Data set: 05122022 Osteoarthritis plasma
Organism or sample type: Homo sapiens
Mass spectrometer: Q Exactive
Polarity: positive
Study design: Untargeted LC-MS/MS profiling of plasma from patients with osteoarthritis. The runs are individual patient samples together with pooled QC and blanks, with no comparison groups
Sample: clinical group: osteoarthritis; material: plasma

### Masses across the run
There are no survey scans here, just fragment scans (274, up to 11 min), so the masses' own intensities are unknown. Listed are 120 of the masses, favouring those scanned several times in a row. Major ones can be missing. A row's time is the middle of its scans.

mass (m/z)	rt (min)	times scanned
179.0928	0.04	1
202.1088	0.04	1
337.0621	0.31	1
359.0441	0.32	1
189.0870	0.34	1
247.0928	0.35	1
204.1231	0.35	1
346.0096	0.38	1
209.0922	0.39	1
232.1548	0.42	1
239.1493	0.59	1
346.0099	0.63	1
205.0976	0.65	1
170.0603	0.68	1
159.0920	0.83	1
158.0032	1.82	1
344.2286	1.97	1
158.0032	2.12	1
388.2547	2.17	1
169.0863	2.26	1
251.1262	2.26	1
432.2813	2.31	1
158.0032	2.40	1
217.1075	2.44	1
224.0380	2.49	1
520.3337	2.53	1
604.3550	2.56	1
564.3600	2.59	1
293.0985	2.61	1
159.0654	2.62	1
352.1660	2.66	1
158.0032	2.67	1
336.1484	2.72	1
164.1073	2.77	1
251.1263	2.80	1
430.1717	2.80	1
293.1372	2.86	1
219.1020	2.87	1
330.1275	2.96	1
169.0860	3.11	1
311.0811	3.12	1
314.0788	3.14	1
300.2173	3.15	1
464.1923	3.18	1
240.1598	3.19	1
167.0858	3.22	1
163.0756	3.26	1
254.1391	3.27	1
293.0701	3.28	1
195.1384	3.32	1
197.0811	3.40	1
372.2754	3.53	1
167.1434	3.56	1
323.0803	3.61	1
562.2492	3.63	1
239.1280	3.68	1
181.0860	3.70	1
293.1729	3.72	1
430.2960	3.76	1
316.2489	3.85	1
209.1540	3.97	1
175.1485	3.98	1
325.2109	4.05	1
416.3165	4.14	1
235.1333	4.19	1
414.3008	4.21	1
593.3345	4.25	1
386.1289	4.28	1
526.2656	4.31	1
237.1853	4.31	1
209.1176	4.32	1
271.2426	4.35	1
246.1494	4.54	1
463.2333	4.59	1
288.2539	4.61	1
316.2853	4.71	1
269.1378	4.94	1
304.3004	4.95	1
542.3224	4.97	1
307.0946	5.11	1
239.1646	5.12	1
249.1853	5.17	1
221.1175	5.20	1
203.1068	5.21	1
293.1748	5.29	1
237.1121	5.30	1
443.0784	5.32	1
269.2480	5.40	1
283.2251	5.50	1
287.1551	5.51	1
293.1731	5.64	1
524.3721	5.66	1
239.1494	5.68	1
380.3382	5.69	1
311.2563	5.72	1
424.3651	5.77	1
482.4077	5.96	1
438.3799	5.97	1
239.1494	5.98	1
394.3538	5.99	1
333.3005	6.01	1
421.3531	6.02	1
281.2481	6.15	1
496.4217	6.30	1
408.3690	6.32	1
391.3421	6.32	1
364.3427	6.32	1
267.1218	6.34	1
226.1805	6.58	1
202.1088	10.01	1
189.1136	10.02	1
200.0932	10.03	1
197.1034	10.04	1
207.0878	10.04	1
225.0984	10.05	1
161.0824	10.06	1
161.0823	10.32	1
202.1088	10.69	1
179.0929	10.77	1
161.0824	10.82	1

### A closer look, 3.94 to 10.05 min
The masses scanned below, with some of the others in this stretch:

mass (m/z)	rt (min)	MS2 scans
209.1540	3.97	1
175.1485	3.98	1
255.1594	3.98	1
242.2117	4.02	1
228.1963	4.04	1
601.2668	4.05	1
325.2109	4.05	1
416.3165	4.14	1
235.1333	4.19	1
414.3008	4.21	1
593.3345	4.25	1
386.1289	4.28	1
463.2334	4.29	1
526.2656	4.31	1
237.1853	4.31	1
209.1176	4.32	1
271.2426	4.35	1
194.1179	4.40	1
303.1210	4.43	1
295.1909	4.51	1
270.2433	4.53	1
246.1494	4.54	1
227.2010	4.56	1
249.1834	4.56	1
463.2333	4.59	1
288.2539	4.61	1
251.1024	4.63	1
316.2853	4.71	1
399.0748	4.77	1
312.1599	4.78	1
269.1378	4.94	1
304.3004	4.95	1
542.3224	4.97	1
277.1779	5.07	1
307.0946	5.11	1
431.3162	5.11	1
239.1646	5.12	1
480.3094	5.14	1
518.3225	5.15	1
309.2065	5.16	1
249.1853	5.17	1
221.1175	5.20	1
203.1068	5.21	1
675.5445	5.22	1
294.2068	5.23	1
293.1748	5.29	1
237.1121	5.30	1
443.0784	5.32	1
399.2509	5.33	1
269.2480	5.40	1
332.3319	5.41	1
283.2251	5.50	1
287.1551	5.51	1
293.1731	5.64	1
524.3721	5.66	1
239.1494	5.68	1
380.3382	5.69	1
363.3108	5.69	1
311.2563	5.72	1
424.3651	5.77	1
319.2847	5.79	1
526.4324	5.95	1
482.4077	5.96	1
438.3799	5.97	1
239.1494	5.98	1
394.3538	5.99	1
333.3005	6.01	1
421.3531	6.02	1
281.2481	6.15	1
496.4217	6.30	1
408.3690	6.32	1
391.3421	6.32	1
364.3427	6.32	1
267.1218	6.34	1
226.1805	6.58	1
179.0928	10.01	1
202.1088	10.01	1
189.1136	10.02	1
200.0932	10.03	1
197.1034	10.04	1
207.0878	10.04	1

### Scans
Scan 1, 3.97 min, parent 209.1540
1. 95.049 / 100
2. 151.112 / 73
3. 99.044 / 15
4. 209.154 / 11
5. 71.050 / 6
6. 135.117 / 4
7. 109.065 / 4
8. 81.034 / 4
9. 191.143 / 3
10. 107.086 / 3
Composition C13H21O2+; not identified further.

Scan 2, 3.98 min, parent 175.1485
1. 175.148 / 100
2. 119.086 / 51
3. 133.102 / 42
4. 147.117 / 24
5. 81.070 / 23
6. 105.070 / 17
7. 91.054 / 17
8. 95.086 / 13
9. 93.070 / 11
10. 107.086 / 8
Composition C13H19+; not identified further. Possibly formed in the source.

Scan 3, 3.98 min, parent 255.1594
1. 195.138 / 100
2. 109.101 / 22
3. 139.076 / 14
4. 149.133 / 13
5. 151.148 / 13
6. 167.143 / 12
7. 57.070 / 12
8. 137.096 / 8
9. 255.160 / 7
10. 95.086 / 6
Composition C14H23O4+; not identified further.

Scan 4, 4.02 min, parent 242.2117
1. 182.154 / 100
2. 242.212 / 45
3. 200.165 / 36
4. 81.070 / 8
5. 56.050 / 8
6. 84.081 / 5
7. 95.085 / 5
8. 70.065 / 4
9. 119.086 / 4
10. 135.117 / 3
Ion C14H28NO2+, likely [M+H]+ of C14H27NO2; structure open.

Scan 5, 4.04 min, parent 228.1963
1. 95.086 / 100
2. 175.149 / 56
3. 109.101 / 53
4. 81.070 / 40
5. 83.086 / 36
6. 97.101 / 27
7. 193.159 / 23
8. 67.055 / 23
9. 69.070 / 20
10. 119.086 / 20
Composition C13H26NO2+; not identified further.

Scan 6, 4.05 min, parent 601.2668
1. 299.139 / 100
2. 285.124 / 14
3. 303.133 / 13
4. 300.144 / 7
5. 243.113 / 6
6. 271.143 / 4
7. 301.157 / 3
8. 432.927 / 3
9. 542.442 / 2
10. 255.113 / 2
Composition C33H37N4O7+; not identified further.

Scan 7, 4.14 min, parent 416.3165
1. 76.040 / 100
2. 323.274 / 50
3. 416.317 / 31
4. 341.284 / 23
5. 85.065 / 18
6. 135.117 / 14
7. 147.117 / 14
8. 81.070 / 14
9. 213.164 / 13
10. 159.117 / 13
Composition C26H42NO3+; not identified further. Class: Steroids and steroid derivatives.

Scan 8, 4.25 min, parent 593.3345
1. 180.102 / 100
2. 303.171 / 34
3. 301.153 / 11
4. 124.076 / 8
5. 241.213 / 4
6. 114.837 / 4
[M+H]+ of C33H44N4O6; best candidate, uncertain: Urobilinogen, CCC1=C(C)C(Cc2[nH]c(Cc3[nH]c(CC4NC(=O)C(C)=C4CC)c(C)c3CCC(=O)O)c(CCC(=O)O)c2C)NC1=O. Class: Tetrapyrroles and derivatives.
Ranked candidates for C33H44N4O6 [M+H]+:
  Urobilinogen, CCC1=C(C)C(Cc2[nH]c(Cc3[nH]c(CC4NC(=O)C(C)=C4CC)c(C)c3CCC(=O)O)c(CCC(=O)O)c2C)NC1=O 0.61
  CCC1=C(C)C(Cc2[nH]c(Cc3[nH]c(CC4NC(=O)C(CC)=C4C)c(C)c3CCC(=O)O)c(CCC(=O)O)c2C)NC1=O 0.06
  something else 0.33

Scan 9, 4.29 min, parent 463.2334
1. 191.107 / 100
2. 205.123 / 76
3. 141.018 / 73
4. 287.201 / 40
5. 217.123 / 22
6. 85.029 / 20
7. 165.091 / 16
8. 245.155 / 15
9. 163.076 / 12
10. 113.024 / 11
Composition C25H35O8+; not identified further.

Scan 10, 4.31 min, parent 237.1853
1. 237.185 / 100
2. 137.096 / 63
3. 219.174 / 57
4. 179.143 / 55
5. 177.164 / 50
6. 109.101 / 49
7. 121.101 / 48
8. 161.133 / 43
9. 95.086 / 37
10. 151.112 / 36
Composition C15H25O2+; not identified further.

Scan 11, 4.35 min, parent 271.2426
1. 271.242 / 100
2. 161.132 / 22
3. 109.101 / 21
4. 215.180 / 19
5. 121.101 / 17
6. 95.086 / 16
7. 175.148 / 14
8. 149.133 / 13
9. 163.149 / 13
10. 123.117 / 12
Composition C20H31+; not identified further.
Ranked candidates:
  mestanolone m, CC12CCC(O)CC1CCC1C2CCC2(C)C1CCC2(C)O as [M+H-2H2O]+ 0.06
  Sandaracopimarinol, C=CC1(C)C=C2CCC3C(C)(CO)CCCC3(C)C2CC1 as [M+H-H2O]+ 0.05
  something else 0.89

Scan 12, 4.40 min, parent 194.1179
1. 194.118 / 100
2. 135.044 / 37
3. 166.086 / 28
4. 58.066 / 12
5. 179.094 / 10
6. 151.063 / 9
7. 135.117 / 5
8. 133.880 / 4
Composition C11H16NO2+; not identified further.
Ranked candidates:
  Ethyl 4-(dimethylamino)benzoate, CCOC(=O)c1ccc(N(C)C)cc1 as [M+H]+ 0.23
  2-ethoxy-4-[1-hydroxy-2-(methylamino)ethyl]phenol, CCOc1cc(C(O)CNC)ccc1O as [M+H-H2O]+ 0.07
  something else 0.70

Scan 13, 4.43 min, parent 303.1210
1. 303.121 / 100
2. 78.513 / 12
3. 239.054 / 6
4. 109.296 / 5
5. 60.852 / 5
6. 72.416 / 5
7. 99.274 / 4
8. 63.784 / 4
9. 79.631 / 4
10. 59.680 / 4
Best ion formula, uncertain: C15H20NaO5+. This ion alone may not settle the call.

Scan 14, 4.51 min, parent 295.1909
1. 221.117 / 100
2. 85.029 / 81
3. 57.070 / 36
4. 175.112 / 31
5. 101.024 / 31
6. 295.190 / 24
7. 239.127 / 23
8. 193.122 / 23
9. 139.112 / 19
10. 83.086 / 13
Ion C17H27O4+, likely [M+H]+ of C17H26O4; structure open.

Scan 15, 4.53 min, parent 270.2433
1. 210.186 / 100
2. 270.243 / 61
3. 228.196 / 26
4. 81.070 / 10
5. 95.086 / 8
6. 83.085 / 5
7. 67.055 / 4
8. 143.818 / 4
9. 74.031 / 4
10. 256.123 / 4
Composition C16H32NO2+; not identified further.

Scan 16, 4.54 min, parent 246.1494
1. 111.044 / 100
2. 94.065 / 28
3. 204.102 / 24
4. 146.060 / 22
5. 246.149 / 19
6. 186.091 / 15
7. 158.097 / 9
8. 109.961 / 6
Ion C15H20NO2+, likely [M+H]+ of C15H19NO2; structure open.

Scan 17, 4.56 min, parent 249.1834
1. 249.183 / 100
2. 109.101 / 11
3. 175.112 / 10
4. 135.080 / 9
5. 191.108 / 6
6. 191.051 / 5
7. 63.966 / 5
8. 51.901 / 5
Composition C14H26NaO2+; not identified further. This ion alone may not settle the call.

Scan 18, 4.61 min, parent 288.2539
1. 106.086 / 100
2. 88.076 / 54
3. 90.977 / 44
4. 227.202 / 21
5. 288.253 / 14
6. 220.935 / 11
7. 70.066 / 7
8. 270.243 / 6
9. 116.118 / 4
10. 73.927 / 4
[M+H]+ of C16H33NO3: Lauryl diethanolamide, CCCCCCCCCCCC(=O)N(CCO)CCO, or an isomer much like it.

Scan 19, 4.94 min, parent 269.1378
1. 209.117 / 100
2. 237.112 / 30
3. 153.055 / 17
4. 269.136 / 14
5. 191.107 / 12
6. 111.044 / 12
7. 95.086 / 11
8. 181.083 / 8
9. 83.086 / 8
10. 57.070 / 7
Ion C14H21O5+, likely [M+H]+ of C14H20O5; structure open.
Ranked candidates for C14H20O5 [M+H]+:
  methyl 5-(4,4-dimethyl-2,6-dioxocyclohexyl)-5-oxopentanoate, COC(=O)CCCC(=O)C1C(=O)CC(C)(C)CC1=O 0.17
  COC(=O)CC1CCOC(=O)C12CC(C)(C)CC2=O 0.12
  COC(=O)CCC(O)=C1C(=O)CC(C)(C)C(C)C1=O (in silico) 0.04
  something else 0.67

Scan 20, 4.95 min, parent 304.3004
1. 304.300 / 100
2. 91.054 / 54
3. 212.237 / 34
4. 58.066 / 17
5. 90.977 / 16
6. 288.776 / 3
[M]+ of C21H38N: Benzododecinium, CCCCCCCCCCCC[N+](C)(C)Cc1ccccc1, or an isomer much like it.

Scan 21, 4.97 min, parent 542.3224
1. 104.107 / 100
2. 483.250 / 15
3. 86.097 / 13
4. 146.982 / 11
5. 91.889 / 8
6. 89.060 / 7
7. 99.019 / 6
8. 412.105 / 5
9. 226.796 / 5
Ion C26H50NNaO7P+, likely [M+Na]+ of C26H50NO7P; structure open.

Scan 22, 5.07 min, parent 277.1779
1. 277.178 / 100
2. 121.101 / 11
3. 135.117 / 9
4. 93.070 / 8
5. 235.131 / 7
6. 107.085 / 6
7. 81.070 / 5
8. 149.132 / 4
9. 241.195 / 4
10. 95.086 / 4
Best ion formula, uncertain: C15H26NaO3+.

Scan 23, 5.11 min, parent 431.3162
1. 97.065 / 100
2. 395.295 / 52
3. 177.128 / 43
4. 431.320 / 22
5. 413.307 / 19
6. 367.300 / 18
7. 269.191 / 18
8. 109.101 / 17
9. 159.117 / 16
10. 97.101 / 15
Best structure, with high confidence: CC(CCCC(C)C1CCC2C3C(O)CC4=CC(=O)CCC4(C)C3CCC12C)C(=O)O (C27H42O4, [M+H]+).
Ranked candidates for C27H42O4 [M+H]+:
  CC(CCCC(C)C1CCC2C3C(O)CC4=CC(=O)CCC4(C)C3CCC12C)C(=O)O 0.94
  something else 0.06

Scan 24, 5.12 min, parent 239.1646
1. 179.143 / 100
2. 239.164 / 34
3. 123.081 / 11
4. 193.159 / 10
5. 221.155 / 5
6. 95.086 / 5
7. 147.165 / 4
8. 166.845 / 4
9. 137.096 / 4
[M+H]+ of C14H22O3; a weak lead is 3,4-Dimethyl-5-pentyl-2-furanpropanoic acid, CCCCCc1oc(CCC(=O)O)c(C)c1C or something close to it.
Ranked candidates for C14H22O3 [M+H]+:
  3,4-Dimethyl-5-pentyl-2-furanpropanoic acid, CCCCCc1oc(CCC(=O)O)c(C)c1C 0.43
  something else 0.57

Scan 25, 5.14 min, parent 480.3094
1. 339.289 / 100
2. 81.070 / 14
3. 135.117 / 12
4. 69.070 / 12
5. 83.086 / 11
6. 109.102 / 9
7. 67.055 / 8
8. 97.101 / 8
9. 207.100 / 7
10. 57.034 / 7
[M+H]+ of LPE 18:1, C23H46NO7P (rule-based lipid annotation).

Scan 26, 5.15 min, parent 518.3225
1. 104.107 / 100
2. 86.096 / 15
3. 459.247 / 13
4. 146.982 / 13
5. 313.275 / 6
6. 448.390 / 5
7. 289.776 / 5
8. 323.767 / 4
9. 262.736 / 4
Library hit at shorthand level: LPC 16:0 | C24H50NO7P | [M+Na]+.

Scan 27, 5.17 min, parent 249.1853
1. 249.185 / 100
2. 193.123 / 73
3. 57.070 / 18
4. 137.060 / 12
Composition C16H25O2+; not identified further.

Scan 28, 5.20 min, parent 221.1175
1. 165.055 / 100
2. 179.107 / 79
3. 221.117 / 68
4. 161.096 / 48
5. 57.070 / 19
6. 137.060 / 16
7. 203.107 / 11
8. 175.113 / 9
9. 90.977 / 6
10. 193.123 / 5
Composition C13H17O3+; not identified further.

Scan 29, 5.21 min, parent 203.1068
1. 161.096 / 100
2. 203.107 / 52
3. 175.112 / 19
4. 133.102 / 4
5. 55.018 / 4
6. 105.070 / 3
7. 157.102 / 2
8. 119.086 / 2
Composition C13H15O2+; not identified further.

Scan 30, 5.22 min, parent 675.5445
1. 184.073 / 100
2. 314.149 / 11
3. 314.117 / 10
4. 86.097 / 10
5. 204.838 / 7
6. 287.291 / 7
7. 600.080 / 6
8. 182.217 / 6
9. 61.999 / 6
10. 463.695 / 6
[M+H]+ of SM 32:1;O2, C37H75N2O6P (rule-based lipid annotation).

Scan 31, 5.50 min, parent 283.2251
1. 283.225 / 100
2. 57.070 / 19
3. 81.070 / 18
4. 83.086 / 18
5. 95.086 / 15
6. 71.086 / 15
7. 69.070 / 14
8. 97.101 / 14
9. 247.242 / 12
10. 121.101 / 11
Fragments with one fitting formula: 95.086 C7H11+, 83.086 C6H11+, 81.070 C6H9+, 71.086 C5H11+, 57.070 C4H9+.

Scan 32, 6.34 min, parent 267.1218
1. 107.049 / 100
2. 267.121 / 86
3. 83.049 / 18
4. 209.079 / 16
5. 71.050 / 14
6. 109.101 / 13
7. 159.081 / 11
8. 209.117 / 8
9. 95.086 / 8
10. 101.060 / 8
Fragments with one fitting formula: 109.101 C8H13+, 107.049 C7H7O+, 95.086 C7H11+, 83.049 C5H7O+, 71.050 C4H7O+.

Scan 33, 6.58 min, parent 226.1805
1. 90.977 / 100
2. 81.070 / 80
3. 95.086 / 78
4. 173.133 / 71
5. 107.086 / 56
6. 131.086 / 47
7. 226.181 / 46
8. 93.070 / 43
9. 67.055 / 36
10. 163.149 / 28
Composition C13H24NO2+; not identified further.

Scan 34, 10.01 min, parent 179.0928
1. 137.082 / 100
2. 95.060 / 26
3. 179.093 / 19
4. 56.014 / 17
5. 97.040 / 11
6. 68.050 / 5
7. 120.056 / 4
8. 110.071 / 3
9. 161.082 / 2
Ion C8H11N4O+, likely [M+H]+ of C8H10N4O; structure open.

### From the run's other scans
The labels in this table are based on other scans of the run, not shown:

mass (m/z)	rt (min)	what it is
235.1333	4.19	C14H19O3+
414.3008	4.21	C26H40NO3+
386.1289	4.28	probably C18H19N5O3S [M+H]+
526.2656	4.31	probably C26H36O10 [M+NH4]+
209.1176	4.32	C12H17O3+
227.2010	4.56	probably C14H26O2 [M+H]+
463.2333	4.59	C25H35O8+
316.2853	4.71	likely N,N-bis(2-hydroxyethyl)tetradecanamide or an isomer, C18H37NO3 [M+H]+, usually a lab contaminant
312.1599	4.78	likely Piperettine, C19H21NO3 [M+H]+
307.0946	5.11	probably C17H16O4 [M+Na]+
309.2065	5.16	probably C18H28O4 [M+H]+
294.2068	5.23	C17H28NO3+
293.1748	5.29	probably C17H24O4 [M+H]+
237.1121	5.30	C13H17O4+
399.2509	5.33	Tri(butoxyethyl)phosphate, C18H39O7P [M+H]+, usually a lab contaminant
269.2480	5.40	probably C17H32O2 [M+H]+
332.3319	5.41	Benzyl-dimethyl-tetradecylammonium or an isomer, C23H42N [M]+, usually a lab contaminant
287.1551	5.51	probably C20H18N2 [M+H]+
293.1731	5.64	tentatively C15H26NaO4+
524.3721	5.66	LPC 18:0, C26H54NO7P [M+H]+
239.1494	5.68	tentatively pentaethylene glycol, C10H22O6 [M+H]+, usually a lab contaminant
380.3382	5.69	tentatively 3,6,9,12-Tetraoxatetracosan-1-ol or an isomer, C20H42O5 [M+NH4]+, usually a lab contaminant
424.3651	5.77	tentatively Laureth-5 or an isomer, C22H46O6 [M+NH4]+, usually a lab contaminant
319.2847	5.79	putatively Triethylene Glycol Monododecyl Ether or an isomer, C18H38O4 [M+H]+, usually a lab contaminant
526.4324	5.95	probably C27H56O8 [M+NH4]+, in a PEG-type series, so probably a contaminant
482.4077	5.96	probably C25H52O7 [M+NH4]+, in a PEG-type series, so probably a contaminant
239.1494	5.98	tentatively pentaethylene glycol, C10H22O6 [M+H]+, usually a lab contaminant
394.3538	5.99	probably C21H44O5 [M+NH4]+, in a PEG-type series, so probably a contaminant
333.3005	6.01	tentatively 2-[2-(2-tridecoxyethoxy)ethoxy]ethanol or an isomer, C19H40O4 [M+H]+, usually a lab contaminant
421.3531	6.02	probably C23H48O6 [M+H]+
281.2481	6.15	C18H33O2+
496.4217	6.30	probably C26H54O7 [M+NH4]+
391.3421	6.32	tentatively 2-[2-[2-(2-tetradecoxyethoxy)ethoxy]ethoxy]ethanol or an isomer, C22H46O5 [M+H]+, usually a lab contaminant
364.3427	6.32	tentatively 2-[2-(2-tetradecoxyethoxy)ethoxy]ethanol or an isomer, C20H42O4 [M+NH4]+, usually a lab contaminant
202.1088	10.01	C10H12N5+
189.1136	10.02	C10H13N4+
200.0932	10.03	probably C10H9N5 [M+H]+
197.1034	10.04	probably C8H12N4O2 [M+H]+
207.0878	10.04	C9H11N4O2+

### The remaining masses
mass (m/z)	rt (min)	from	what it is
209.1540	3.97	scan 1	C13H21O2+
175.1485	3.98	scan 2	C13H19+
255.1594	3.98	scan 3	C14H23O4+
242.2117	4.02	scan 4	probably C14H27NO2 [M+H]+
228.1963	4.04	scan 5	C13H26NO2+
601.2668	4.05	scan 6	C33H37N4O7+
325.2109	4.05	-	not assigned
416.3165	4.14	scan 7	C26H42NO3+
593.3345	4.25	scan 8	tentatively Urobilinogen, C33H44N4O6 [M+H]+
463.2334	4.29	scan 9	C25H35O8+
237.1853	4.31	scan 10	C15H25O2+
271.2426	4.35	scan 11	C20H31+
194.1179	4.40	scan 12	C11H16NO2+
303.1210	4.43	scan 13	tentatively C15H20NaO5+
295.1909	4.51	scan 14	probably C17H26O4 [M+H]+
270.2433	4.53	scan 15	C16H32NO2+
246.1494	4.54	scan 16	probably C15H19NO2 [M+H]+
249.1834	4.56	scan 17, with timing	probably [M+Na]+ of the molecule that gives 227.2010 (C14H26O2)
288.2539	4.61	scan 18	Lauryl diethanolamide or an isomer, C16H33NO3 [M+H]+, usually a lab contaminant
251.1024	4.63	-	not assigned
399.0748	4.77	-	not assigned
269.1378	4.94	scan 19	probably C14H20O5 [M+H]+
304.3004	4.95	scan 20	Benzododecinium or an isomer, C21H38N [M]+, usually a lab contaminant
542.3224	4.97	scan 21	probably C26H50NO7P [M+Na]+
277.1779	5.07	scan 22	tentatively C15H26NaO3+
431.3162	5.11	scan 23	CC(CCCC(C)C1CCC2C3C(O)CC4=CC(=O)CCC4(C)C3CCC12C)C(=O)O, C27H42O4 [M+H]+
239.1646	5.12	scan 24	tentatively 3,4-Dimethyl-5-pentyl-2-furanpropanoic acid or an isomer, C14H22O3 [M+H]+
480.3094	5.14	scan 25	LPE 18:1, C23H46NO7P [M+H]+
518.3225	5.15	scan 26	putatively LPC 16:0, C24H50NO7P [M+Na]+
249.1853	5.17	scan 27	C16H25O2+
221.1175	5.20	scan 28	C13H17O3+
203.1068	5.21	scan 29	C13H15O2+
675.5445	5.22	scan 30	SM 32:1;O2, C37H75N2O6P [M+H]+
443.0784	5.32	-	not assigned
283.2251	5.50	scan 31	not assigned
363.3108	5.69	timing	probably [M+H]+ of the molecule that gives 380.3382 (tentatively 3,6,9,12-Tetraoxatetracosan-1-ol or an isomer), usually a lab contaminant
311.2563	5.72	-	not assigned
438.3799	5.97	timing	probably [M+NH4]+ of the molecule that gives 421.3531 (C23H48O6)
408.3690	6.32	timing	probably [M+NH4]+ of the molecule that gives 391.3421 (C22H46O5), usually a lab contaminant
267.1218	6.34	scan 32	not assigned
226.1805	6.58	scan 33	C13H24NO2+
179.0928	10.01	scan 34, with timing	probably [M+H-H2O]+ of the molecule that gives 197.1034 (C8H12N4O2)

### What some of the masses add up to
- At 4.56 min, 2 masses probably come from one molecule, C14H26O2: 227.2010 [M+H]+ and 249.1834 [M+Na]+.
- At 5.69 min, 2 masses probably come from one molecule, tentatively 3,6,9,12-Tetraoxatetracosan-1-ol or an isomer (C20H42O5), usually a lab contaminant: 380.3382 [M+NH4]+ and 363.3108 [M+H]+.
- At 6.02 min, 2 masses probably come from one molecule, C23H48O6: 421.3531 [M+H]+ and 438.3799 [M+NH4]+.
- At 6.32 min, 2 masses probably come from one molecule, tentatively 2-[2-[2-(2-tetradecoxyethoxy)ethoxy]ethoxy]ethanol or an isomer (C22H46O5), usually a lab contaminant: 391.3421 [M+H]+ and 408.3690 [M+NH4]+.
- At 10.04 min, 2 masses probably come from one molecule, C8H12N4O2: 197.1034 [M+H]+ and 179.0928 [M+H-H2O]+.